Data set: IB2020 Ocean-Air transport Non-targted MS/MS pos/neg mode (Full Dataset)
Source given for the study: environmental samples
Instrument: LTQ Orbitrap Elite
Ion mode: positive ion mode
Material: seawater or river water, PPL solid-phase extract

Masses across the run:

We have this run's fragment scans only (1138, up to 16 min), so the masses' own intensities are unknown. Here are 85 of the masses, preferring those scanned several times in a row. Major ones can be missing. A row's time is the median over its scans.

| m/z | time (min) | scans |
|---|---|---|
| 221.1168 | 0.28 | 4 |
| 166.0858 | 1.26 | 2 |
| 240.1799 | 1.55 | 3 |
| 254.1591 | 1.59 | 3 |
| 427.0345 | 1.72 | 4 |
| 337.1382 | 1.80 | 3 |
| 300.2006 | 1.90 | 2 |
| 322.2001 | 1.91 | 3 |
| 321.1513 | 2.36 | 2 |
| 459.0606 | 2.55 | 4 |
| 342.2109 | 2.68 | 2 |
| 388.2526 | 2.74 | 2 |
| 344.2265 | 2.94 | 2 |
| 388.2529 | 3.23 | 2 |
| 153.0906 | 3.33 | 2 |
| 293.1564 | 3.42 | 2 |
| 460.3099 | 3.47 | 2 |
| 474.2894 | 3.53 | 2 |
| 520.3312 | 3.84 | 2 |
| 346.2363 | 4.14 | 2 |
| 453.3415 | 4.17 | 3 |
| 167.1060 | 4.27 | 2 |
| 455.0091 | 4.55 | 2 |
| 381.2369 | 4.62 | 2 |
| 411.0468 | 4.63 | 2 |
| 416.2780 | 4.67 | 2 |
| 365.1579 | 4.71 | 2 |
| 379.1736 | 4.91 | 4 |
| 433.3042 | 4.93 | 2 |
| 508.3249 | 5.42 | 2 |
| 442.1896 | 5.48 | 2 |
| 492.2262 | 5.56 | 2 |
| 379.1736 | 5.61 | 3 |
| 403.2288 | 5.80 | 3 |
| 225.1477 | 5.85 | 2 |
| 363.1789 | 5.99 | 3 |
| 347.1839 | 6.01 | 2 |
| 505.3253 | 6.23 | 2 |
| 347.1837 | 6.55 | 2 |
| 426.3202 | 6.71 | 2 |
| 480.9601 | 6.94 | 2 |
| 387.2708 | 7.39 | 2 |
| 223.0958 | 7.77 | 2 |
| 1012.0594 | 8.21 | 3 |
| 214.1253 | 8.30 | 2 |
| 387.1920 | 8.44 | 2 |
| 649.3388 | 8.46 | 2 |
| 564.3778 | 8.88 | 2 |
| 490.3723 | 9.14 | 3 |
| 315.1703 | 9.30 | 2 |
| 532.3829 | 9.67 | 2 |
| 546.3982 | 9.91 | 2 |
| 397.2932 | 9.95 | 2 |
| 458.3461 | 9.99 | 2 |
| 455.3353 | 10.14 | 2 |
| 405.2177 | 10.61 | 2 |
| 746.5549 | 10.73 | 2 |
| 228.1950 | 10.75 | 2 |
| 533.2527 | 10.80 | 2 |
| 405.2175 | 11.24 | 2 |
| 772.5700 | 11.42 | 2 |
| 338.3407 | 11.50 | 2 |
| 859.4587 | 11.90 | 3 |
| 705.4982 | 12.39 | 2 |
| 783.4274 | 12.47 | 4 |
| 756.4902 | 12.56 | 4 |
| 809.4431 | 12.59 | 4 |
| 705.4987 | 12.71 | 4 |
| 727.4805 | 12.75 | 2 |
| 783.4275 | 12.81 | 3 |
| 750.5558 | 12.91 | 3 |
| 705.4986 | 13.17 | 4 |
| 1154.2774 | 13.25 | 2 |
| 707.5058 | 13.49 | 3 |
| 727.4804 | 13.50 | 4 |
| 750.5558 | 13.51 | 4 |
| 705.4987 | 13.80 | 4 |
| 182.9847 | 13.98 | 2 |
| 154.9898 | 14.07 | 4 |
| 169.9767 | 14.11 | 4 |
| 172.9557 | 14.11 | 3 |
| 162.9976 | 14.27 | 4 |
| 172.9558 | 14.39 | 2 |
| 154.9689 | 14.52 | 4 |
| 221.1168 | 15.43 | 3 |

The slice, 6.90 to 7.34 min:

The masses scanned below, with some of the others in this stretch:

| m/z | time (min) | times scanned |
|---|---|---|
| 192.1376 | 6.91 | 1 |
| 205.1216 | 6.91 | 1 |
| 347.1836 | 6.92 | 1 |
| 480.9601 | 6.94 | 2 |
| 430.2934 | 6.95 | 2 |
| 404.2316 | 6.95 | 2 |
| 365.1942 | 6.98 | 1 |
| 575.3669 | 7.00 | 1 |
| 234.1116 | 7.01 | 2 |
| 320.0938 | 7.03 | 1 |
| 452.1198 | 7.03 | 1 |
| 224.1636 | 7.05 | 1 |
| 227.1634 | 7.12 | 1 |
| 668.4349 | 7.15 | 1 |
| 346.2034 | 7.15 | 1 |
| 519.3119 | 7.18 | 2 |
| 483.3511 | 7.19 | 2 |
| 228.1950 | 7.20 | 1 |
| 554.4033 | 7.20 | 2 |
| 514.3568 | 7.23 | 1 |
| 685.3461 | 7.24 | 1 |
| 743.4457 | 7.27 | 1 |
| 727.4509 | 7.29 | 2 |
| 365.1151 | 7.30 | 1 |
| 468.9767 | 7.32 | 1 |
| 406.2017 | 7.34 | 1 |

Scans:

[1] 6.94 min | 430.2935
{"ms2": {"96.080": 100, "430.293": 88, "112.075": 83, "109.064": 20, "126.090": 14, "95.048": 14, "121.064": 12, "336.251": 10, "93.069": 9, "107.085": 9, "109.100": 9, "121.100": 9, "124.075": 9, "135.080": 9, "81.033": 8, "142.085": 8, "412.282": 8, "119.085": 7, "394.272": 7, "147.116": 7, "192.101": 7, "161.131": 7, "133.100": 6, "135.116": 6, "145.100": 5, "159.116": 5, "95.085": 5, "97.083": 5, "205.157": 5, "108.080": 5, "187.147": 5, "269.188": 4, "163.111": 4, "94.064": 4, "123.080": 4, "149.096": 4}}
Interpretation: Ion formula C26H40NO4+; adduct and structure open. Estimated probability 1.00.
Peak formulas, by exact mass: 81.033 C5H5O+; 93.069 C7H9+; 94.064 C6H8N+; 95.048 C6H7O+; 95.085 C7H11+; 96.080 C6H10N+; 107.085 C8H11+; 108.080 C7H10N+; 109.064 C7H9O+; 109.100 C8H13+; 112.075 C6H10NO+; 119.085 C9H11+; 121.064 C8H9O+; 121.100 C9H13+; 123.080 C8H11O+; 124.075 C7H10NO+; 126.090 C7H12NO+; 133.100 C10H13+; 135.080 C9H11O+; 135.116 C10H15+; 142.085 C7H12NO2+; 145.100 C11H13+; 147.116 C11H15+; 159.116 C12H15+; 161.131 C12H17+; 163.111 C11H15O+; 187.147 C14H19+; 192.101 C11H14NO2+; 205.157 C14H21O+; 269.188 C19H25O+; 336.251 C20H34NO3+ (C6H6O lost); 394.272 C26H36NO2+ (2 H2O lost); 412.282 C26H38NO3+ (H2O lost); 430.293 precursor

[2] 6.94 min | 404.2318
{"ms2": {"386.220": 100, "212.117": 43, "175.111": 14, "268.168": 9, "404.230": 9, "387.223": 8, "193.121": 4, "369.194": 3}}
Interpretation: Likely formula C25H29N3O2 ([M+H]+, ion C25H30N3O2+). Estimated probability 0.95. Likely class: Benzene and substituted derivatives.
Peak formulas, by exact mass: 175.111 C12H15O+; 212.117 C13H14N3+; 268.168 C18H22NO+; 386.220 C25H28N3O+ (H2O lost); 404.230 precursor

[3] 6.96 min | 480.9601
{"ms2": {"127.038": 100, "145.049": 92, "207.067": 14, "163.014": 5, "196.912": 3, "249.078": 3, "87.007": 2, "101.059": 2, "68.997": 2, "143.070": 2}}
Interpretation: Small ions: 145.049 C6H9O4+, 127.038 C6H7O3+. No confident formula. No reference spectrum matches.

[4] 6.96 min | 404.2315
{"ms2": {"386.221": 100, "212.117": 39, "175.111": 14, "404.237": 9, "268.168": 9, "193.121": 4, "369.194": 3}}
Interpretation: Likely formula C25H29N3O2 ([M+H]+, ion C25H30N3O2+). Estimated probability 0.95. Likely class: Benzene and substituted derivatives.
Peak formulas, by exact mass: 175.111 C12H15O+; 212.117 C13H14N3+; 268.168 C18H22NO+; 386.221 C25H28N3O+ (H2O lost)

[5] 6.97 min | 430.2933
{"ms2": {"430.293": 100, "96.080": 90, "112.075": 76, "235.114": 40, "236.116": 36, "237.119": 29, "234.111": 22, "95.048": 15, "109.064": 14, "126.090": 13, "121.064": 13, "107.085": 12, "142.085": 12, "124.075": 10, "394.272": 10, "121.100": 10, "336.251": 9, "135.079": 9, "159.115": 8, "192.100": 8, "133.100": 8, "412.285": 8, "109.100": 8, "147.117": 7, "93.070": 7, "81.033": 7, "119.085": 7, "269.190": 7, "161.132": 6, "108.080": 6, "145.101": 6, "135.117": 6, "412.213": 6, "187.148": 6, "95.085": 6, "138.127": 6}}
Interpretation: Ion formula probably C26H40NO4+. Estimated probability 0.82.
Peak formulas, by exact mass: 81.033 C5H5O+; 93.070 C7H9+; 95.048 C6H7O+; 95.085 C7H11+; 96.080 C6H10N+; 107.085 C8H11+; 108.080 C7H10N+; 109.064 C7H9O+; 109.100 C8H13+; 112.075 C6H10NO+; 119.085 C9H11+; 121.064 C8H9O+; 121.100 C9H13+; 124.075 C7H10NO+; 126.090 C7H12NO+; 133.100 C10H13+; 135.079 C9H11O+; 135.117 C10H15+; 138.127 C9H16N+; 142.085 C7H12NO2+; 145.101 C11H13+; 147.117 C11H15+; 159.115 C12H15+; 161.132 C12H17+; 192.100 C11H14NO2+; 234.111 C13H16NO3+; 336.251 C20H34NO3+ (C6H6O lost); 394.272 C26H36NO2+ (2 H2O lost); 430.293 precursor

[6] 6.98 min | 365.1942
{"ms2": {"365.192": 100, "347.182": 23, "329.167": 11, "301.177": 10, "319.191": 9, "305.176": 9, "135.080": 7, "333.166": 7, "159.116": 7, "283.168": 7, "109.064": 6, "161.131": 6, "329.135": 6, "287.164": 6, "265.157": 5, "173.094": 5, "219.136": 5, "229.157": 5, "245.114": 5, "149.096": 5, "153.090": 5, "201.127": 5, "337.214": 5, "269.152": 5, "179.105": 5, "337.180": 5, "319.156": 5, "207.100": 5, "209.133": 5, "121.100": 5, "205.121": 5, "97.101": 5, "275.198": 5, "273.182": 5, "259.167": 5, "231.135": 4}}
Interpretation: Likely formula C20H28O6 ([M+H]+, ion C20H29O6+). Estimated probability 0.84.
Peak formulas, by exact mass: 97.101 C7H13+; 109.064 C7H9O+; 121.100 C9H13+; 135.080 C9H11O+; 149.096 C10H13O+; 153.090 C9H13O2+; 159.116 C12H15+; 161.131 C12H17+; 173.094 C12H13O+; 179.105 C11H15O2+; 201.127 C14H17O+; 205.121 C13H17O2+; 207.100 C12H15O3+; 219.136 C14H19O2+; 229.157 C16H21O+; 259.167 C17H23O2+; 265.157 C19H21O+; 269.152 C18H21O2+; 273.182 C18H25O2+ (C2H4O4 lost); 275.198 C18H27O2+ (C2H2O4 lost); 283.168 C19H23O2+; 301.177 C19H25O3+ (CH2O2 + H2O lost); 333.166 C19H25O5+ (CH4O lost); 347.182 C20H27O5+ (H2O lost); 365.192 precursor
Chance of each structure for C20H28O6 [M+H]+: Amarolide, CC1CC(O)C(=O)C2(C)C1CC1OC(=O)CC3C(C)C(=O)C(O)C2C13C (19%); something else (81%)

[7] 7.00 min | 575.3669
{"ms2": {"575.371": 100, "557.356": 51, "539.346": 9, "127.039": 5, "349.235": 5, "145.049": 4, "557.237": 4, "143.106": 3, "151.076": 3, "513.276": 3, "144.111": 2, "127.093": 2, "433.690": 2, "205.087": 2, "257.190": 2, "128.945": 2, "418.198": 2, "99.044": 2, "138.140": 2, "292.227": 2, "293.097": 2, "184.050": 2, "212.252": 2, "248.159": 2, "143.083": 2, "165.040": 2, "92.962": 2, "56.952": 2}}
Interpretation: Small ions: 145.049 C6H9O4+, 143.106 C8H15O2+, 127.039 C6H7O3+. No confident formula. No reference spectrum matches.

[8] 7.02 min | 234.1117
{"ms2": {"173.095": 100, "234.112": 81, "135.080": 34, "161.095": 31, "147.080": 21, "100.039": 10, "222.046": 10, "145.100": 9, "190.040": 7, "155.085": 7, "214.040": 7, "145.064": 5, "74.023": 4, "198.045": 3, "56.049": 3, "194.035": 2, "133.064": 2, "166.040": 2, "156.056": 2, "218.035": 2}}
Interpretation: Ion formula C13H16NO3+; adduct and structure open. Estimated probability 1.00. Likely class: Phenol ethers.
Peak formulas, by exact mass: 74.023 C2H4NO2+; 100.039 C4H6NO2+; 135.080 C9H11O+ (C4H5NO2 lost); 145.064 C10H9O+ (C3H7NO2 lost); 145.100 C11H13+ (C2H3NO3 lost); 147.080 C10H11O+ (C3H5NO2 lost); 155.085 C12H11+ (CH5NO3 lost); 161.095 C11H13O+ (C2H3NO2 lost); 173.095 C12H13O+ (CH3NO2 lost); 234.112 precursor

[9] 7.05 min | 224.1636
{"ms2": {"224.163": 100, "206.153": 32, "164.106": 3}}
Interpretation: Likely formula C13H21NO2 ([M+H]+, ion C13H22NO2+). Estimated probability 0.87.
Peak formulas, by exact mass: 164.106 C10H14NO+ (C3H8O lost); 206.153 C13H20NO+ (H2O lost); 224.163 precursor

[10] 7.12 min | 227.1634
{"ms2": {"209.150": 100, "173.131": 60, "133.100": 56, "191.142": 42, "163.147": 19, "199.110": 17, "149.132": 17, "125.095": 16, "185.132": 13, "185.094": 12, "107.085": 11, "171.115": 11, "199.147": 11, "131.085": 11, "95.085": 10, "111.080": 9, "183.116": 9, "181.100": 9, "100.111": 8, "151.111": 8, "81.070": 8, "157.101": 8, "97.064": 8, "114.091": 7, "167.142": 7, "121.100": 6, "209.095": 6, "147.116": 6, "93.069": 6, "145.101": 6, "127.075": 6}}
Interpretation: Likely formula C13H22O3 ([M+H]+, ion C13H23O3+). Estimated probability 0.98.
Peak formulas, by exact mass: 81.070 C6H9+; 93.069 C7H9+; 95.085 C7H11+; 97.064 C6H9O+; 107.085 C8H11+; 111.080 C7H11O+; 121.100 C9H13+; 125.095 C8H13O+; 127.075 C7H11O2+; 131.085 C10H11+; 133.100 C10H13+; 145.101 C11H13+; 147.116 C11H15+; 149.132 C11H17+ (C2H6O3 lost); 151.111 C10H15O+ (C3H8O2 lost); 157.101 C12H13+; 163.147 C12H19+ (CH2O2 + H2O lost); 167.142 C11H19O+ (C2H4O2 lost); 173.131 C13H17+ (3 H2O lost); 191.142 C13H19O+ (2 H2O lost)

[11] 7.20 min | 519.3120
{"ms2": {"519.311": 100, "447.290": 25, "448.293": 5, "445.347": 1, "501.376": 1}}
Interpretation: Tentatively CCCCCCCOCCOCCOCCOCCOCCOCCOCCOCCC(=O)O (C24H48O10, [M+Na]+). Estimated probability 0.67.
Peak formulas, by exact mass: 447.290 C21H44NaO8+ (C3H4O2 lost); 519.311 precursor
Chance of each structure for C24H48O10 [M+Na]+: CCCCCCCOCCOCCOCCOCCOCCOCCOCCOCCC(=O)O (67%); CC(O)COC(C)COC(C)COC(C)COC(C)COC(C)COC(C)COCCC(=O)O (5%); something else (28%)

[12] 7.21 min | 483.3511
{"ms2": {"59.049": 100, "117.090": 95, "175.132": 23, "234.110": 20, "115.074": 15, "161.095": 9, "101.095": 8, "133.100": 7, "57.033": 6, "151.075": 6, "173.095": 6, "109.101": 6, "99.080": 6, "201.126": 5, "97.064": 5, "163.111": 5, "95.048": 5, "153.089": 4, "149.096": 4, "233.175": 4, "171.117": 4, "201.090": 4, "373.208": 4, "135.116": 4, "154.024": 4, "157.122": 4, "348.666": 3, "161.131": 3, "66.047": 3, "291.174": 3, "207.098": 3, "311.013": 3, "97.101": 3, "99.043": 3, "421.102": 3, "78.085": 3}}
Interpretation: Tentative: PPG (8) (C24H50O9, [M+H]+), CC(O)COC(C)COC(C)COC(C)COC(C)COC(C)COC(C)COC(C)CO, or a close isomer.
Peak formulas, by exact mass: 57.033 C3H5O+; 59.049 C3H7O+; 99.080 C6H11O+; 101.095 C6H13O+; 115.074 C6H11O2+; 117.090 C6H13O2+; 175.132 C9H19O3+

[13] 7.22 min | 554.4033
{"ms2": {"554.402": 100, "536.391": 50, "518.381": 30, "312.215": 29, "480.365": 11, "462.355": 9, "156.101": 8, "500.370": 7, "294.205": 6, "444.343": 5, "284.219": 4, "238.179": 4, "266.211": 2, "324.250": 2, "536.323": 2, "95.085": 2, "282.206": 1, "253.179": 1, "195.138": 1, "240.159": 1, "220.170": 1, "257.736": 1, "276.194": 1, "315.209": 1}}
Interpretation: Likely formula C31H55NO7 ([M+H]+, ion C31H56NO7+). Estimated probability 0.72.
Peak formulas, by exact mass: 156.101 C8H14NO2+; 238.179 C14H24NO2+; 266.211 C16H28NO2+; 284.219 C16H30NO3+; 294.205 C17H28NO3+; 312.215 C17H30NO4+; 324.250 C19H34NO3+; 444.343 C28H46NO3+; 462.355 C28H48NO4+ (C3H8O3 lost); 480.365 C28H50NO5+ (C3H6O2 lost); 500.370 C31H50NO4+ (3 H2O lost); 518.381 C31H52NO5+ (2 H2O lost); 536.391 C31H54NO6+ (H2O lost); 554.402 precursor

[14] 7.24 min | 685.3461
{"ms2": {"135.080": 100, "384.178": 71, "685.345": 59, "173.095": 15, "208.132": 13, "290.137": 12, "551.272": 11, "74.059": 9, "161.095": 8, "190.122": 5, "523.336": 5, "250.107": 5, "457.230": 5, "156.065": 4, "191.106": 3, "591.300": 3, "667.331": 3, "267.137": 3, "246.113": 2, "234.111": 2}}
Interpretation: Likely formula C40H48N2O8 ([M+H]+, ion C40H49N2O8+). Estimated probability 0.88. Likely class: Benzene and substituted derivatives.
Peak formulas, by exact mass: 74.059 C3H8NO+; 135.080 C9H11O+; 161.095 C11H13O+; 173.095 C12H13O+; 190.122 C12H16NO+; 208.132 C12H18NO2+; 250.107 C13H16NO4+; 290.137 C16H20NO4+; 384.178 C22H26NO5+; 457.230 C25H33N2O6+; 551.272 C31H39N2O7+; 685.345 precursor
Chance of each structure for C40H48N2O8 [M+H]+: CC(C)(c1ccc(O)cc1)c1ccc(OCC(O)CNC(=O)CCC(=O)NCC(O)COc2ccc(C(C)(C)c3ccc(O)cc3)cc2)cc1 (in silico) (22%); something else (78%)

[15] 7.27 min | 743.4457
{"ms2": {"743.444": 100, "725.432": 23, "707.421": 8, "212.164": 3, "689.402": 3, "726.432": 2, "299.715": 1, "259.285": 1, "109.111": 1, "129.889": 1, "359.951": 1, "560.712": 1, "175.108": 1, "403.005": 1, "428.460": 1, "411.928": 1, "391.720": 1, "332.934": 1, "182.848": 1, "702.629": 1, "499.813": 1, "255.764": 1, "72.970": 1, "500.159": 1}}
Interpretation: Neutral losses: H2O to 725.432, 2 H2O to 707.421. No confident formula. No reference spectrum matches.

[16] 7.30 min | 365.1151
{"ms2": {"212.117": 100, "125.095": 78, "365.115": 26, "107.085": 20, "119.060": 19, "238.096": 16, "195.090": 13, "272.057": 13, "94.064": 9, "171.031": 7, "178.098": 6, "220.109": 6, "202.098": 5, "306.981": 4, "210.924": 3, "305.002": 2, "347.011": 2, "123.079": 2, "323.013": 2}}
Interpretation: Likely formula C20H17ClN4O ([M+H]+, ion C20H18ClN4O+). Estimated probability 0.97. Likely class: Benzene and substituted derivatives.
Peak formulas, by exact mass: 94.064 C6H8N+; 107.085 C8H11+; 119.060 C7H7N2+; 125.095 C8H13O+; 171.031 C7H8ClN2O+; 195.090 C13H11N2+; 212.117 C13H14N3+; 238.096 C14H12N3O+; 272.057 C14H11ClN3O+ (C6H7N lost); 365.115 precursor
Chance of each structure for C20H17ClN4O [M+H]+: O=C(NC(=Nc1ccccc1)Nc1ccccc1)Nc1ccc(Cl)cc1 (in silico) (12%); something else (88%)

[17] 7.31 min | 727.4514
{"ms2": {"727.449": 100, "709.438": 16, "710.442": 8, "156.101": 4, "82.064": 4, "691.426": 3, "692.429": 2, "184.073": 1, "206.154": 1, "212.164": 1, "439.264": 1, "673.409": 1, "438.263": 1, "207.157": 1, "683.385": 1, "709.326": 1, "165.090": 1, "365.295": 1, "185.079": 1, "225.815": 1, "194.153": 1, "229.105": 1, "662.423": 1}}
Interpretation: Likely formula C41H62N2O9 ([M+H]+, ion C41H63N2O9+). This scan alone may not settle the call. Estimated probability 0.71.
Peak formulas, by exact mass: 82.064 C5H8N+; 156.101 C8H14NO2+; 207.157 C10H23O4+; 683.385 C38H55N2O9+ (C3H8 lost); 691.426 C41H59N2O7+ (2 H2O lost); 709.438 C41H61N2O8+ (H2O lost); 727.449 precursor

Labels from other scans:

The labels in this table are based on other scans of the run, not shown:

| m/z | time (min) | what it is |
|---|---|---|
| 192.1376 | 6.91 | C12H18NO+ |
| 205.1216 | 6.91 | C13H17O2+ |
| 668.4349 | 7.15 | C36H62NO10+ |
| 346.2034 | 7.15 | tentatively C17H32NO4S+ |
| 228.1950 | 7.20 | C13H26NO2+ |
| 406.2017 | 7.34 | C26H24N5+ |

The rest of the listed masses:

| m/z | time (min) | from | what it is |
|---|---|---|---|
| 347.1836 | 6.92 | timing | probably [M+H-H2O]+ of the molecule that gives 365.1942 (C20H28O6) |
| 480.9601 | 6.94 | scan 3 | unknown |
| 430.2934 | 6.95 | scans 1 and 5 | C26H40NO4+ |
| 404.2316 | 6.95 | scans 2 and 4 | probably C25H29N3O2 [M+H]+ |
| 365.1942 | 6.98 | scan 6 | probably C20H28O6 [M+H]+ |
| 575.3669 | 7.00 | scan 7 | unknown |
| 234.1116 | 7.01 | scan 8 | C13H16NO3+ |
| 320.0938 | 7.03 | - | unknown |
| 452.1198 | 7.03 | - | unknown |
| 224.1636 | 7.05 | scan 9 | probably C13H21NO2 [M+H]+ |
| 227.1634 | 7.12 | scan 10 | probably C13H22O3 [M+H]+ |
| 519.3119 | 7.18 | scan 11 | tentatively CCCCCCCOCCOCCOCCOCCOCCOCCOCCOCCC(=O)O, C24H48O10 [M+Na]+, usually a lab contaminant |
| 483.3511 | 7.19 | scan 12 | tentatively PPG (8) or an isomer, C24H50O9 [M+H]+, usually a lab contaminant |
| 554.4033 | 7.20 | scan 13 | probably C31H55NO7 [M+H]+ |
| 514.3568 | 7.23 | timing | probably [M+NH4]+ of the molecule that gives 519.3119 (tentatively CCCCCCCOCCOCCOCCOCCOCCOCCOCCOCCC(=O)O), usually a lab contaminant |
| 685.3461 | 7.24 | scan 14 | probably C40H48N2O8 [M+H]+ |
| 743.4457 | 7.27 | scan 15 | unknown |
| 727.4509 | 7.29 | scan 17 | probably C41H62N2O9 [M+H]+ |
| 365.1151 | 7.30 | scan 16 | probably C20H17ClN4O [M+H]+ |
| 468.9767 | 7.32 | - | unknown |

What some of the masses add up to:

- At 6.98 min, 2 masses probably come from one molecule, C20H28O6: 365.1942 [M+H]+ and 347.1836 [M+H-H2O]+.
- At 7.18 min, 2 masses probably come from one molecule, tentatively CCCCCCCOCCOCCOCCOCCOCCOCCOCCOCCC(=O)O (C24H48O10), usually a lab contaminant: 519.3119 [M+Na]+ and 514.3568 [M+NH4]+.